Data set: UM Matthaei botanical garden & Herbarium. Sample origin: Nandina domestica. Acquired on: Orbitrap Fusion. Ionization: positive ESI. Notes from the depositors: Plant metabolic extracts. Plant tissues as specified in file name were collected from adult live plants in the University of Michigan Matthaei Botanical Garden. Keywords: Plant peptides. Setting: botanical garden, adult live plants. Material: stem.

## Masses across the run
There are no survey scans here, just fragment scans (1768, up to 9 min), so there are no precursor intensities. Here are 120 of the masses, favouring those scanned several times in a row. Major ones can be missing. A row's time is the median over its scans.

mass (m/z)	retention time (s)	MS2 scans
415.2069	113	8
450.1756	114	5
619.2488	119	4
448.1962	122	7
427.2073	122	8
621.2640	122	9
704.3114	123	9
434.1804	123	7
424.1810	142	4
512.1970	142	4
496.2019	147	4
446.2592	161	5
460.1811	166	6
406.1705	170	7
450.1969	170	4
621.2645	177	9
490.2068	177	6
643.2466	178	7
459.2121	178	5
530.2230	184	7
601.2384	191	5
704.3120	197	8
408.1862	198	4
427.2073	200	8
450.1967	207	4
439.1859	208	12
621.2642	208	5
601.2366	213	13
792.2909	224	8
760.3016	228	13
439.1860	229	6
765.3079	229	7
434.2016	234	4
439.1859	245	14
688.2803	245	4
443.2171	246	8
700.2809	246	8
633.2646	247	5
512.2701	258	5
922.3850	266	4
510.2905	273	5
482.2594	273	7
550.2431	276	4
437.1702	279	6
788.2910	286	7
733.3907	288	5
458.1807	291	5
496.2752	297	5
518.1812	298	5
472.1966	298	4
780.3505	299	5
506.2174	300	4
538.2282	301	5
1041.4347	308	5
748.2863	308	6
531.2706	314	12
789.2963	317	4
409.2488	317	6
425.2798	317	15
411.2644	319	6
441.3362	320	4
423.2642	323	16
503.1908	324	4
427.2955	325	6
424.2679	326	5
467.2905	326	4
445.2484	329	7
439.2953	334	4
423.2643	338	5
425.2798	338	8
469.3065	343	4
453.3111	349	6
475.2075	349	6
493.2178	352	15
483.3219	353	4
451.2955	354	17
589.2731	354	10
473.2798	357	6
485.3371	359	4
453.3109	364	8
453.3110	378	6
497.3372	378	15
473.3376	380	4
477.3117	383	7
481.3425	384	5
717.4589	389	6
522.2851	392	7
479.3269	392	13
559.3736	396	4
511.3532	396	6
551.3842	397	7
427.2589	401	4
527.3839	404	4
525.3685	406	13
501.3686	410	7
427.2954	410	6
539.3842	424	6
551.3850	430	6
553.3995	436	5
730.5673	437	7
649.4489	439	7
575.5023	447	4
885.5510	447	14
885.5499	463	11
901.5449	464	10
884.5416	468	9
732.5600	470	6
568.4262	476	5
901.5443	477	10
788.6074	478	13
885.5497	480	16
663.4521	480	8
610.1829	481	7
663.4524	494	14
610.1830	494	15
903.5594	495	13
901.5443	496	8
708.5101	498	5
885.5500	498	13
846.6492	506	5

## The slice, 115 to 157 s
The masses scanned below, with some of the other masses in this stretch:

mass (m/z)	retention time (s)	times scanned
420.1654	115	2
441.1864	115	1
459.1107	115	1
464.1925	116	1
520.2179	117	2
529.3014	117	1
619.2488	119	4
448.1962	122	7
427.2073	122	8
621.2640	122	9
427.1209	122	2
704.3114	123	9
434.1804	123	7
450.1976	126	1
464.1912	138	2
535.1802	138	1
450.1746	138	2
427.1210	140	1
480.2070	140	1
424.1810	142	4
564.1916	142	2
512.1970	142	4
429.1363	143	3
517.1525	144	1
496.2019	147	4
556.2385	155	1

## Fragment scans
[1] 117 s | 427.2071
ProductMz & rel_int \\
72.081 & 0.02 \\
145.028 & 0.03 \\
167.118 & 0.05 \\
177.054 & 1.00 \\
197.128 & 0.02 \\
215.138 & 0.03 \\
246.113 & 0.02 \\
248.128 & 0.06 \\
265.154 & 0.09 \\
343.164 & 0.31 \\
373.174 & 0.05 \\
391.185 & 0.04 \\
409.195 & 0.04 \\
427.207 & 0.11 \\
Likely formula C20H30N2O8 ([M+H]+, ion C20H31N2O8+).
Peaks: 167.118 C9H15N2O+; 248.128 C14H18NO3+ loss of C6H13NO5; 265.154 C14H21N2O3+ loss of C6H10O5; 343.164 C19H23N2O4+; 427.207 precursor
Structure candidates for C20H30N2O8 [M+H]+, most likely first: 0.22 COc1cc(C=CC(=O)NCCCCNCC(=O)C(O)C(O)C(O)CO)ccc1O (in silico); 0.78 not listed

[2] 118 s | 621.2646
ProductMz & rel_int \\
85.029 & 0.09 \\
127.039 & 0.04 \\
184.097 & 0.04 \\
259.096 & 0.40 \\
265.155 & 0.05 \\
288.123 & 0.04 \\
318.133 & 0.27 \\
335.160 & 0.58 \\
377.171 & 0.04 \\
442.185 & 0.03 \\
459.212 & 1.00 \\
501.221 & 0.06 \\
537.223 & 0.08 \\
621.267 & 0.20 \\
Best ion formula, uncertain: C30H41N2O12+. This ion alone may not settle the call.
Peaks: 85.029 C4H5O2+; 259.096 C15H15O4+; 265.155 C14H21N2O3+; 288.123 C16H18NO4+; 318.133 C17H20NO5+; 335.160 C17H23N2O5+; 459.212 C24H31N2O7+ loss of C6H10O5; 501.221 C26H33N2O8+ loss of C4H8O4; 537.223 C29H33N2O8+; 621.267 precursor

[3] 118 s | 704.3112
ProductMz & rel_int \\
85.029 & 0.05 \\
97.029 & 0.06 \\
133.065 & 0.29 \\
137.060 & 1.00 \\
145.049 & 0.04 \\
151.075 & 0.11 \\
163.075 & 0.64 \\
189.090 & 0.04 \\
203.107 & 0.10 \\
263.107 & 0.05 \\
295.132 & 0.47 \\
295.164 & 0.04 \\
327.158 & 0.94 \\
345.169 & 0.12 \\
Likely formula C32H46O16 ([M+NH4]+, ion C32H50NO16+). Class: Lignan glycosides.
Peaks: 85.029 C4H5O2+; 97.029 C5H5O2+; 133.065 C9H9O+; 137.060 C8H9O2+; 145.049 C6H9O4+; 151.075 C9H11O2+; 163.075 C10H11O2+; 189.090 C12H13O2+; 203.107 C13H15O2+; 263.107 C18H15O2+; 295.132 C19H19O3+; 327.158 C20H23O4+; 345.169 C20H25O5+

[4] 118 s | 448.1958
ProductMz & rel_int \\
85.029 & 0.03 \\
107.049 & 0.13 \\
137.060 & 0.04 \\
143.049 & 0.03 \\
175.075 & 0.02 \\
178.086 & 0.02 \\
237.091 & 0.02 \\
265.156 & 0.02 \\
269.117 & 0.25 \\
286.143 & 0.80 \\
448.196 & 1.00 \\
[M+H]+ of C23H29NO8; a weak lead is COc1cc2c(cc1O)C(Cc1ccc(OC3OC(CO)C(O)C(O)C3O)cc1)NCC2 or something close to it. Class: Isoquinolines and derivatives.
Peaks: 107.049 C7H7O+; 137.060 C8H9O2+; 143.049 C10H7O+; 269.117 C17H17O3+ loss of C6H13NO5; 286.143 C17H20NO3+ loss of C6H10O5; 448.196 precursor

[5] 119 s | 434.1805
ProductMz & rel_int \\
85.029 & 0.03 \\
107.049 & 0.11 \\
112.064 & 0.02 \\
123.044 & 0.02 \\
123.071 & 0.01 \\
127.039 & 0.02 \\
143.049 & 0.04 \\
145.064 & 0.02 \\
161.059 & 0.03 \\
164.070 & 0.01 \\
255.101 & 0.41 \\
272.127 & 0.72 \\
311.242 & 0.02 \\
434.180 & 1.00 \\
Composition C22H28NO8+; not identified further. Class: Isoquinolines and derivatives.
Peaks: 85.029 C4H5O2+; 107.049 C7H7O+; 143.049 C10H7O+; 255.101 C16H15O3+ loss of C6H13NO5; 272.127 C16H18NO3+ loss of C6H10O5; 434.180 precursor

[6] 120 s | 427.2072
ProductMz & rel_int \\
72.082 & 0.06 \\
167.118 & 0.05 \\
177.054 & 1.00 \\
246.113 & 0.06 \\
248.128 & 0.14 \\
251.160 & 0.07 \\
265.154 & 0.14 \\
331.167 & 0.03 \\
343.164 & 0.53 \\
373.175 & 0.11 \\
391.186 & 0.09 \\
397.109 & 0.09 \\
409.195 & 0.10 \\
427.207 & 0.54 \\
Likely formula C20H30N2O8 ([M+H]+, ion C20H31N2O8+).
Peaks: 72.082 C4H10N+; 167.118 C9H15N2O+; 248.128 C14H18NO3+ loss of C6H13NO5; 251.160 C10H23N2O5+ loss of C10H8O3; 265.154 C14H21N2O3+ loss of C6H10O5; 343.164 C19H23N2O4+; 373.175 C20H25N2O5+ loss of 3 H2O; 391.186 C20H27N2O6+ loss of 2 H2O; 409.195 C20H29N2O7+ loss of H2O; 427.207 precursor
Structure candidates for C20H30N2O8 [M+H]+, most likely first: 0.22 COc1cc(C=CC(=O)NCCCCNCC(=O)C(O)C(O)C(O)CO)ccc1O (in silico); 0.78 not listed

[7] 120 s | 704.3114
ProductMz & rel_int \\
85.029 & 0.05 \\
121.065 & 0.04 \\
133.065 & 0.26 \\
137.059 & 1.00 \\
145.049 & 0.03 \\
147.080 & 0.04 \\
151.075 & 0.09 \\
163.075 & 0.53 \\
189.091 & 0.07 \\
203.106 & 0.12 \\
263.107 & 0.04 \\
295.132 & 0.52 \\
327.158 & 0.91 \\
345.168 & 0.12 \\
Likely formula C32H46O16 ([M+NH4]+, ion C32H50NO16+). Class: Lignan glycosides.
Peaks: 85.029 C4H5O2+; 133.065 C9H9O+; 137.059 C8H9O2+; 151.075 C9H11O2+; 163.075 C10H11O2+; 189.091 C12H13O2+; 203.106 C13H15O2+; 295.132 C19H19O3+; 327.158 C20H23O4+; 345.168 C20H25O5+

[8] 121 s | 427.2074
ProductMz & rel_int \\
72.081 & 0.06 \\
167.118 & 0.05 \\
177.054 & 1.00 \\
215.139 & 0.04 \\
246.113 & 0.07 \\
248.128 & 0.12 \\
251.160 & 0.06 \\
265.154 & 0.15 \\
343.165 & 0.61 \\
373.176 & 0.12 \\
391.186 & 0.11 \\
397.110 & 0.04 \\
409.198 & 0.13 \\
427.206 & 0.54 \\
Likely formula C20H30N2O8 ([M+H]+, ion C20H31N2O8+).
Peaks: 72.081 C4H10N+; 167.118 C9H15N2O+; 215.139 C10H19N2O3+; 246.113 C14H16NO3+ loss of C6H15NO5; 248.128 C14H18NO3+ loss of C6H13NO5; 251.160 C10H23N2O5+ loss of C10H8O3; 265.154 C14H21N2O3+ loss of C6H10O5; 343.165 C19H23N2O4+; 373.176 C20H25N2O5+ loss of 3 H2O; 391.186 C20H27N2O6+ loss of 2 H2O; 409.198 C20H29N2O7+ loss of H2O; 427.206 precursor
Structure candidates for C20H30N2O8 [M+H]+, most likely first: 0.22 COc1cc(C=CC(=O)NCCCCNCC(=O)C(O)C(O)C(O)CO)ccc1O (in silico); 0.78 not listed

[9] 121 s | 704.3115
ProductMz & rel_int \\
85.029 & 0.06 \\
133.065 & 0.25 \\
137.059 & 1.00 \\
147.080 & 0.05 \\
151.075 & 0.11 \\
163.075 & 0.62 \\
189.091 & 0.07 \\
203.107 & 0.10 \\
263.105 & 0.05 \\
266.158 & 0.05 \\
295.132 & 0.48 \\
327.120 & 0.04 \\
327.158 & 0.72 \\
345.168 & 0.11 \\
Likely formula C32H46O16 ([M+NH4]+, ion C32H50NO16+). Class: Lignan glycosides.
Peaks: 85.029 C4H5O2+; 133.065 C9H9O+; 137.059 C8H9O2+; 147.080 C10H11O+; 151.075 C9H11O2+; 163.075 C10H11O2+; 189.091 C12H13O2+; 203.107 C13H15O2+; 263.105 C18H15O2+; 295.132 C19H19O3+; 327.158 C20H23O4+

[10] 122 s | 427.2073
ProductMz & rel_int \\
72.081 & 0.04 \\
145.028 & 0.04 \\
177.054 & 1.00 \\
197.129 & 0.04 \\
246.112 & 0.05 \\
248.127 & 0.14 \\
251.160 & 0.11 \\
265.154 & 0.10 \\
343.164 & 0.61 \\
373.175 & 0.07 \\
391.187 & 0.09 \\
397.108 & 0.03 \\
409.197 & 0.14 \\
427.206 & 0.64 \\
Likely formula C20H30N2O8 ([M+H]+, ion C20H31N2O8+).
Peaks: 246.112 C14H16NO3+ loss of C6H15NO5; 248.127 C14H18NO3+ loss of C6H13NO5; 251.160 C10H23N2O5+ loss of C10H8O3; 265.154 C14H21N2O3+ loss of C6H10O5; 343.164 C19H23N2O4+; 373.175 C20H25N2O5+ loss of 3 H2O; 391.187 C20H27N2O6+ loss of 2 H2O; 409.197 C20H29N2O7+ loss of H2O; 427.206 precursor
Structure candidates for C20H30N2O8 [M+H]+, most likely first: 0.22 COc1cc(C=CC(=O)NCCCCNCC(=O)C(O)C(O)C(O)CO)ccc1O (in silico); 0.78 not listed

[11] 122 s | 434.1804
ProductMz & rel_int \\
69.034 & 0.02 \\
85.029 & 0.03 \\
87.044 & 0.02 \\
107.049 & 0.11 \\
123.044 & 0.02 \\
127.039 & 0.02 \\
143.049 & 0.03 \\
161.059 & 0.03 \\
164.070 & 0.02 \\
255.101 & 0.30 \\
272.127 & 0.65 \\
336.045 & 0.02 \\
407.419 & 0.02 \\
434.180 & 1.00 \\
Composition C22H28NO8+; not identified further. Class: Isoquinolines and derivatives.
Peaks: 107.049 C7H7O+; 143.049 C10H7O+; 255.101 C16H15O3+ loss of C6H13NO5; 272.127 C16H18NO3+ loss of C6H10O5; 434.180 precursor

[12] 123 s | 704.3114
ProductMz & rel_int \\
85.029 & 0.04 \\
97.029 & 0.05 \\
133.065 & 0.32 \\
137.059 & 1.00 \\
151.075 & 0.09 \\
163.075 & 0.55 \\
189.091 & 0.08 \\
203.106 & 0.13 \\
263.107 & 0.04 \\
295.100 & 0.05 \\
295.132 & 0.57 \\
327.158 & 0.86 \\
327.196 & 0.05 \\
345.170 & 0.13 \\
Likely formula C32H46O16 ([M+NH4]+, ion C32H50NO16+). Class: Lignan glycosides.
Peaks: 97.029 C5H5O2+; 133.065 C9H9O+; 137.059 C8H9O2+; 151.075 C9H11O2+; 163.075 C10H11O2+; 189.091 C12H13O2+; 203.106 C13H15O2+; 263.107 C18H15O2+; 295.132 C19H19O3+; 327.158 C20H23O4+; 327.196 C21H27O3+; 345.170 C20H25O5+

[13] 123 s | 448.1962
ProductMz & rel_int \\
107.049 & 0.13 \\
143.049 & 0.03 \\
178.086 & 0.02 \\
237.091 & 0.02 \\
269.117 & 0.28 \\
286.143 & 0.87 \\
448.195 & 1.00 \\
Composition C23H30NO8+; not identified further. Class: Isoquinolines and derivatives.
Peaks: 107.049 C7H7O+; 269.117 C17H17O3+ loss of C6H13NO5; 286.143 C17H20NO3+ loss of C6H10O5; 448.195 precursor

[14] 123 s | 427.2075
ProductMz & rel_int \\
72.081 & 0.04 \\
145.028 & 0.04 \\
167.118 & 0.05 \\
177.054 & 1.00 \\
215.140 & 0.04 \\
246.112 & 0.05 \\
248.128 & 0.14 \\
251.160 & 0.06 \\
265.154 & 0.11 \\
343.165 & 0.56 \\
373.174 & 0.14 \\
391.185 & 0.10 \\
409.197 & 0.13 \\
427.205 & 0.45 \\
Likely formula C20H30N2O8 ([M+H]+, ion C20H31N2O8+).
Peaks: 72.081 C4H10N+; 167.118 C9H15N2O+; 215.140 C10H19N2O3+; 246.112 C14H16NO3+ loss of C6H15NO5; 248.128 C14H18NO3+ loss of C6H13NO5; 251.160 C10H23N2O5+ loss of C10H8O3; 265.154 C14H21N2O3+ loss of C6H10O5; 343.165 C19H23N2O4+; 373.174 C20H25N2O5+ loss of 3 H2O; 391.185 C20H27N2O6+ loss of 2 H2O; 409.197 C20H29N2O7+ loss of H2O; 427.205 precursor
Structure candidates for C20H30N2O8 [M+H]+, most likely first: 0.22 COc1cc(C=CC(=O)NCCCCNCC(=O)C(O)C(O)C(O)CO)ccc1O (in silico); 0.78 not listed

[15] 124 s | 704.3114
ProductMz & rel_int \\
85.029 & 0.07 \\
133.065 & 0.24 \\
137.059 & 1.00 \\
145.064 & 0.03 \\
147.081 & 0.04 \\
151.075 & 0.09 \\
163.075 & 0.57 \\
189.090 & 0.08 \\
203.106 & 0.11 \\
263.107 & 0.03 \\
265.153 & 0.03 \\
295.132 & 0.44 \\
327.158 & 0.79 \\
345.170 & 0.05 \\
Likely formula C32H46O16 ([M+NH4]+, ion C32H50NO16+). Class: Lignan glycosides.
Peaks: 85.029 C4H5O2+; 133.065 C9H9O+; 137.059 C8H9O2+; 151.075 C9H11O2+; 163.075 C10H11O2+; 189.090 C12H13O2+; 203.106 C13H15O2+; 295.132 C19H19O3+; 327.158 C20H23O4+; 345.170 C20H25O5+

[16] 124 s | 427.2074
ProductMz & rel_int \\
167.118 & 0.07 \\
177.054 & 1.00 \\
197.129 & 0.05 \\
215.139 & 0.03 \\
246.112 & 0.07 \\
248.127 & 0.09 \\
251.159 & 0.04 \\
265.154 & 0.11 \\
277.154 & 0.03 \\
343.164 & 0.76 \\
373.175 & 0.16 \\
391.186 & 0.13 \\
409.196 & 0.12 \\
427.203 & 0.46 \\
Likely formula C20H30N2O8 ([M+H]+, ion C20H31N2O8+).
Peaks: 167.118 C9H15N2O+; 246.112 C14H16NO3+ loss of C6H15NO5; 248.127 C14H18NO3+ loss of C6H13NO5; 265.154 C14H21N2O3+ loss of C6H10O5; 343.164 C19H23N2O4+; 373.175 C20H25N2O5+ loss of 3 H2O; 391.186 C20H27N2O6+ loss of 2 H2O; 409.196 C20H29N2O7+ loss of H2O; 427.203 precursor
Structure candidates for C20H30N2O8 [M+H]+, most likely first: 0.22 COc1cc(C=CC(=O)NCCCCNCC(=O)C(O)C(O)C(O)CO)ccc1O (in silico); 0.78 not listed

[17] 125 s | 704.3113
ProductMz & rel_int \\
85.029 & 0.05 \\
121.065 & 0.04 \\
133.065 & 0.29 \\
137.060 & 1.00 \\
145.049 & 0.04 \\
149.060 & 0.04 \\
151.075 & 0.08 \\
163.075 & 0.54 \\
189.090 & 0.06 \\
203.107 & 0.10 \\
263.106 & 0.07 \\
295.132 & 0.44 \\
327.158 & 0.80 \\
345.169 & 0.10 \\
Likely formula C32H46O16 ([M+NH4]+, ion C32H50NO16+). Class: Lignan glycosides.
Peaks: 85.029 C4H5O2+; 133.065 C9H9O+; 137.060 C8H9O2+; 149.060 C9H9O2+; 151.075 C9H11O2+; 163.075 C10H11O2+; 189.090 C12H13O2+; 203.107 C13H15O2+; 263.106 C18H15O2+; 295.132 C19H19O3+; 327.158 C20H23O4+; 345.169 C20H25O5+

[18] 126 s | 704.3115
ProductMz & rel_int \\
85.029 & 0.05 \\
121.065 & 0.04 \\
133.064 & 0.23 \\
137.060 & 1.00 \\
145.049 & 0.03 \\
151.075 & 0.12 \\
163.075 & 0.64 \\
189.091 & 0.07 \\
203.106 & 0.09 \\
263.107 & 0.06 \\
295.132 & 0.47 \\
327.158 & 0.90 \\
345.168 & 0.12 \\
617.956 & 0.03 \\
Likely formula C32H46O16 ([M+NH4]+, ion C32H50NO16+). Class: Lignan glycosides.
Peaks: 85.029 C4H5O2+; 133.064 C9H9O+; 137.060 C8H9O2+; 151.075 C9H11O2+; 163.075 C10H11O2+; 189.091 C12H13O2+; 203.106 C13H15O2+; 263.107 C18H15O2+; 295.132 C19H19O3+; 327.158 C20H23O4+

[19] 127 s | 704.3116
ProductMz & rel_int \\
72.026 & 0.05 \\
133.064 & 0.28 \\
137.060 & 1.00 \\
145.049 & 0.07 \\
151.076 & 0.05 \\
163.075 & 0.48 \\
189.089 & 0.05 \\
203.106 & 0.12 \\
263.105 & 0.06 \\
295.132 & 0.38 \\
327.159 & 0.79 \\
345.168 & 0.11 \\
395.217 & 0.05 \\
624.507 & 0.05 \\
Likely formula C32H46O16 ([M+NH4]+, ion C32H50NO16+). Class: Lignan glycosides.
Peaks: 133.064 C9H9O+; 137.060 C8H9O2+; 145.049 C6H9O4+; 151.076 C9H11O2+; 163.075 C10H11O2+; 203.106 C13H15O2+; 295.132 C19H19O3+; 327.159 C20H23O4+

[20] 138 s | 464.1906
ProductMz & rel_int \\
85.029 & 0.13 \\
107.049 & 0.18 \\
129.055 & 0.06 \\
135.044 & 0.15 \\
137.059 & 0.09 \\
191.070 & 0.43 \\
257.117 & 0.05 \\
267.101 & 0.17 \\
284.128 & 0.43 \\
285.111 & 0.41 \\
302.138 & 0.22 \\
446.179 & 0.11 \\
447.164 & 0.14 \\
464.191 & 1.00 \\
Likely formula C23H29NO9 ([M+H]+, ion C23H30NO9+).
Peaks: 85.029 C4H5O2+; 107.049 C7H7O+; 129.055 C6H9O3+; 135.044 C8H7O2+; 137.059 C8H9O2+; 191.070 C11H11O3+; 257.117 C16H17O3+; 267.101 C17H15O3+ loss of C6H15NO6; 284.128 C17H18NO3+ loss of C6H12O6; 285.111 C17H17O4+ loss of C6H13NO5; 302.138 C17H20NO4+ loss of C6H10O5; 446.179 C23H28NO8+ loss of H2O; 447.164 C23H27O9+ loss of NH3; 464.191 precursor

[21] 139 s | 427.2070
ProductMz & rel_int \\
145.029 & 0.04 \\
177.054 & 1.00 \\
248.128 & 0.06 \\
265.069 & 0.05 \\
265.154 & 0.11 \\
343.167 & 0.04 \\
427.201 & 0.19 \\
Likely formula C20H30N2O8 ([M+H]+, ion C20H31N2O8+). Class: Organooxygen compounds.
Peaks: 248.128 C14H18NO3+ loss of C6H13NO5; 265.154 C14H21N2O3+ loss of C6H10O5
Structure candidates for C20H30N2O8 [M+H]+, most likely first: 0.23 COc1cc(C=CC(=O)NCCCCN)ccc1OC1OC(CO)C(O)C(O)C1O (in silico); 0.77 not listed

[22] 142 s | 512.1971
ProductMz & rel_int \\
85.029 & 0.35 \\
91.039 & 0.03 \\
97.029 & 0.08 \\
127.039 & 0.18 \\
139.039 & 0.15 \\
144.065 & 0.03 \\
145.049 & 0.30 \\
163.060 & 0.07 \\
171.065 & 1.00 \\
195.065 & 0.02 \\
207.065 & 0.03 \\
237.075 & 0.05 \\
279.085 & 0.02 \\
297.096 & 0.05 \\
Likely formula C20H30O14 ([M+NH4]+, ion C20H34NO14+). Class: Organooxygen compounds.
Peaks: 85.029 C4H5O2+; 97.029 C5H5O2+; 127.039 C6H7O3+; 139.039 C7H7O3+; 145.049 C6H9O4+; 163.060 C6H11O5+; 171.065 C8H11O4+; 237.075 C12H13O5+

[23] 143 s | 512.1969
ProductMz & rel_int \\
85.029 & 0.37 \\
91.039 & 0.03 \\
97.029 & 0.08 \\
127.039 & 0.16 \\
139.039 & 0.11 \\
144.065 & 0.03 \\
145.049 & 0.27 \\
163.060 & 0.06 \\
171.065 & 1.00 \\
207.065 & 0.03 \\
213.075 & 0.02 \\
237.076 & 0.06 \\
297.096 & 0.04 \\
Likely formula C20H30O14 ([M+NH4]+, ion C20H34NO14+). Class: Organooxygen compounds.
Peaks: 85.029 C4H5O2+; 97.029 C5H5O2+; 127.039 C6H7O3+; 139.039 C7H7O3+; 145.049 C6H9O4+; 163.060 C6H11O5+; 171.065 C8H11O4+; 237.076 C12H13O5+

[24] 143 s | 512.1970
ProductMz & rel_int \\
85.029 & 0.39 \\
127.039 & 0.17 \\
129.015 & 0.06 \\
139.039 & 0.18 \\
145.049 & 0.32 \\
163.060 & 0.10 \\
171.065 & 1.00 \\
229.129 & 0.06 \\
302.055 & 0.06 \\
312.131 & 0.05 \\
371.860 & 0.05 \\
Likely formula C20H30O14 ([M+NH4]+, ion C20H34NO14+). Class: Organooxygen compounds.
Peaks: 85.029 C4H5O2+; 127.039 C6H7O3+; 139.039 C7H7O3+; 145.049 C6H9O4+; 163.060 C6H11O5+; 171.065 C8H11O4+

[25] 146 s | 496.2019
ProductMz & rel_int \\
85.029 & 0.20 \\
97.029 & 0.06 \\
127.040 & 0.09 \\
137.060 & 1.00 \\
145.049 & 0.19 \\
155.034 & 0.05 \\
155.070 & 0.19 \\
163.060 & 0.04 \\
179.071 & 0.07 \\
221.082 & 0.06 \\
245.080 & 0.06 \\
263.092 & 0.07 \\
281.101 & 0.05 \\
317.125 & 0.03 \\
Likely formula C20H30O13 ([M+NH4]+, ion C20H34NO13+). Class: Organooxygen compounds.
Peaks: 85.029 C4H5O2+; 97.029 C5H5O2+; 127.040 C6H7O3+; 137.060 C8H9O2+; 145.049 C6H9O4+; 155.034 C7H7O4+; 155.070 C8H11O3+; 163.060 C6H11O5+; 179.071 C10H11O3+; 245.080 C14H13O4+

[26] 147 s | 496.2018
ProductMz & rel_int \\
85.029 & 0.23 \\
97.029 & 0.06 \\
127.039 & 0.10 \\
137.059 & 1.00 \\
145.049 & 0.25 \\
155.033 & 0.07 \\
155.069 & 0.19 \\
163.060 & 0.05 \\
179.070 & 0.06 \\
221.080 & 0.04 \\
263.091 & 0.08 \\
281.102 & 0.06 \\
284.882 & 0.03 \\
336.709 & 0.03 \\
Likely formula C20H30O13 ([M+NH4]+, ion C20H34NO13+). Class: Organooxygen compounds.
Peaks: 85.029 C4H5O2+; 97.029 C5H5O2+; 127.039 C6H7O3+; 137.059 C8H9O2+; 145.049 C6H9O4+; 155.033 C7H7O4+; 155.069 C8H11O3+; 163.060 C6H11O5+; 179.070 C10H11O3+; 221.080 C12H13O4+; 263.091 C14H15O5+

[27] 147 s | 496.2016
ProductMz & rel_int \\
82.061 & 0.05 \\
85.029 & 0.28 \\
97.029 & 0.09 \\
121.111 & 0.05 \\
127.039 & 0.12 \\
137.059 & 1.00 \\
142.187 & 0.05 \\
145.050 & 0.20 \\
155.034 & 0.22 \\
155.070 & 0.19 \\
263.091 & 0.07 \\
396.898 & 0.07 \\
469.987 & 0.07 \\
Likely formula C20H30O13 ([M+NH4]+, ion C20H34NO13+). Class: Organooxygen compounds.
Peaks: 85.029 C4H5O2+; 97.029 C5H5O2+; 127.039 C6H7O3+; 137.059 C8H9O2+; 145.050 C6H9O4+; 155.034 C7H7O4+; 155.070 C8H11O3+; 263.091 C14H15O5+

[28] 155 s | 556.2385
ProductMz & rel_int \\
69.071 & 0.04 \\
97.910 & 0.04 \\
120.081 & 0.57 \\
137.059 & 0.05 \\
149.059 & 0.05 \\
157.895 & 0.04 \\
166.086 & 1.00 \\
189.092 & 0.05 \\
Composition C26H38NO12+; not identified further. Class: Lignan glycosides. This scan alone may not settle the call.
Peaks: 137.059 C8H9O2+; 149.059 C9H9O2+; 166.086 C9H12NO2+

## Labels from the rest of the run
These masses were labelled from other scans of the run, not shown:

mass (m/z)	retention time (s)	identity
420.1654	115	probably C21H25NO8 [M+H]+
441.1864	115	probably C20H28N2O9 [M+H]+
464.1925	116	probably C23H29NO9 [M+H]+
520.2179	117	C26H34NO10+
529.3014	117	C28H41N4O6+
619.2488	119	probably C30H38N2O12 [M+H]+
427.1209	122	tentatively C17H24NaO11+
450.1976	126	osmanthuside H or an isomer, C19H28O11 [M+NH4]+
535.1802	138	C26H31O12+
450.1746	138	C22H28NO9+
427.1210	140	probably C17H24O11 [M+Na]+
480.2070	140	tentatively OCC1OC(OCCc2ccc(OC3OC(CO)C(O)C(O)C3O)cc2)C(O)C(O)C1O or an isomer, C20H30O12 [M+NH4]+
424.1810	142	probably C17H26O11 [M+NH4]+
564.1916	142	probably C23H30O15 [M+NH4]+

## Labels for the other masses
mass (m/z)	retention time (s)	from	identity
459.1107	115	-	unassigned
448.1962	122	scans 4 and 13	tentatively COc1cc2c(cc1O)C(Cc1ccc(OC3OC(CO)C(O)C(O)C3O)cc1)NCC2 or an isomer, C23H29NO8 [M+H]+
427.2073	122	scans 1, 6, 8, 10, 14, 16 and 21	probably C20H30N2O8 [M+H]+
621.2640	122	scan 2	tentatively C30H41N2O12+
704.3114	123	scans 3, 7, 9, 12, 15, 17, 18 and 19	probably C32H46O16 [M+NH4]+
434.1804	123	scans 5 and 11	C22H28NO8+
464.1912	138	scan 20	probably C23H29NO9 [M+H]+
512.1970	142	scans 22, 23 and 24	probably C20H30O14 [M+NH4]+
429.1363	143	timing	probably [M+Na]+ of the molecule that gives 424.1810 (C17H26O11)
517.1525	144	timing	probably [M+Na]+ of the molecule that gives 512.1970 (C20H30O14)
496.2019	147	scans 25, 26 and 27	probably C20H30O13 [M+NH4]+
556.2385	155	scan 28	probably C26H38NO12+

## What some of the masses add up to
- At 142 s, 2 masses probably come from one molecule, C17H26O11: 424.1810 [M+NH4]+ and 429.1363 [M+Na]+.
- At 142 s, 2 masses probably come from one molecule, C20H30O14: 512.1970 [M+NH4]+ and 517.1525 [M+Na]+.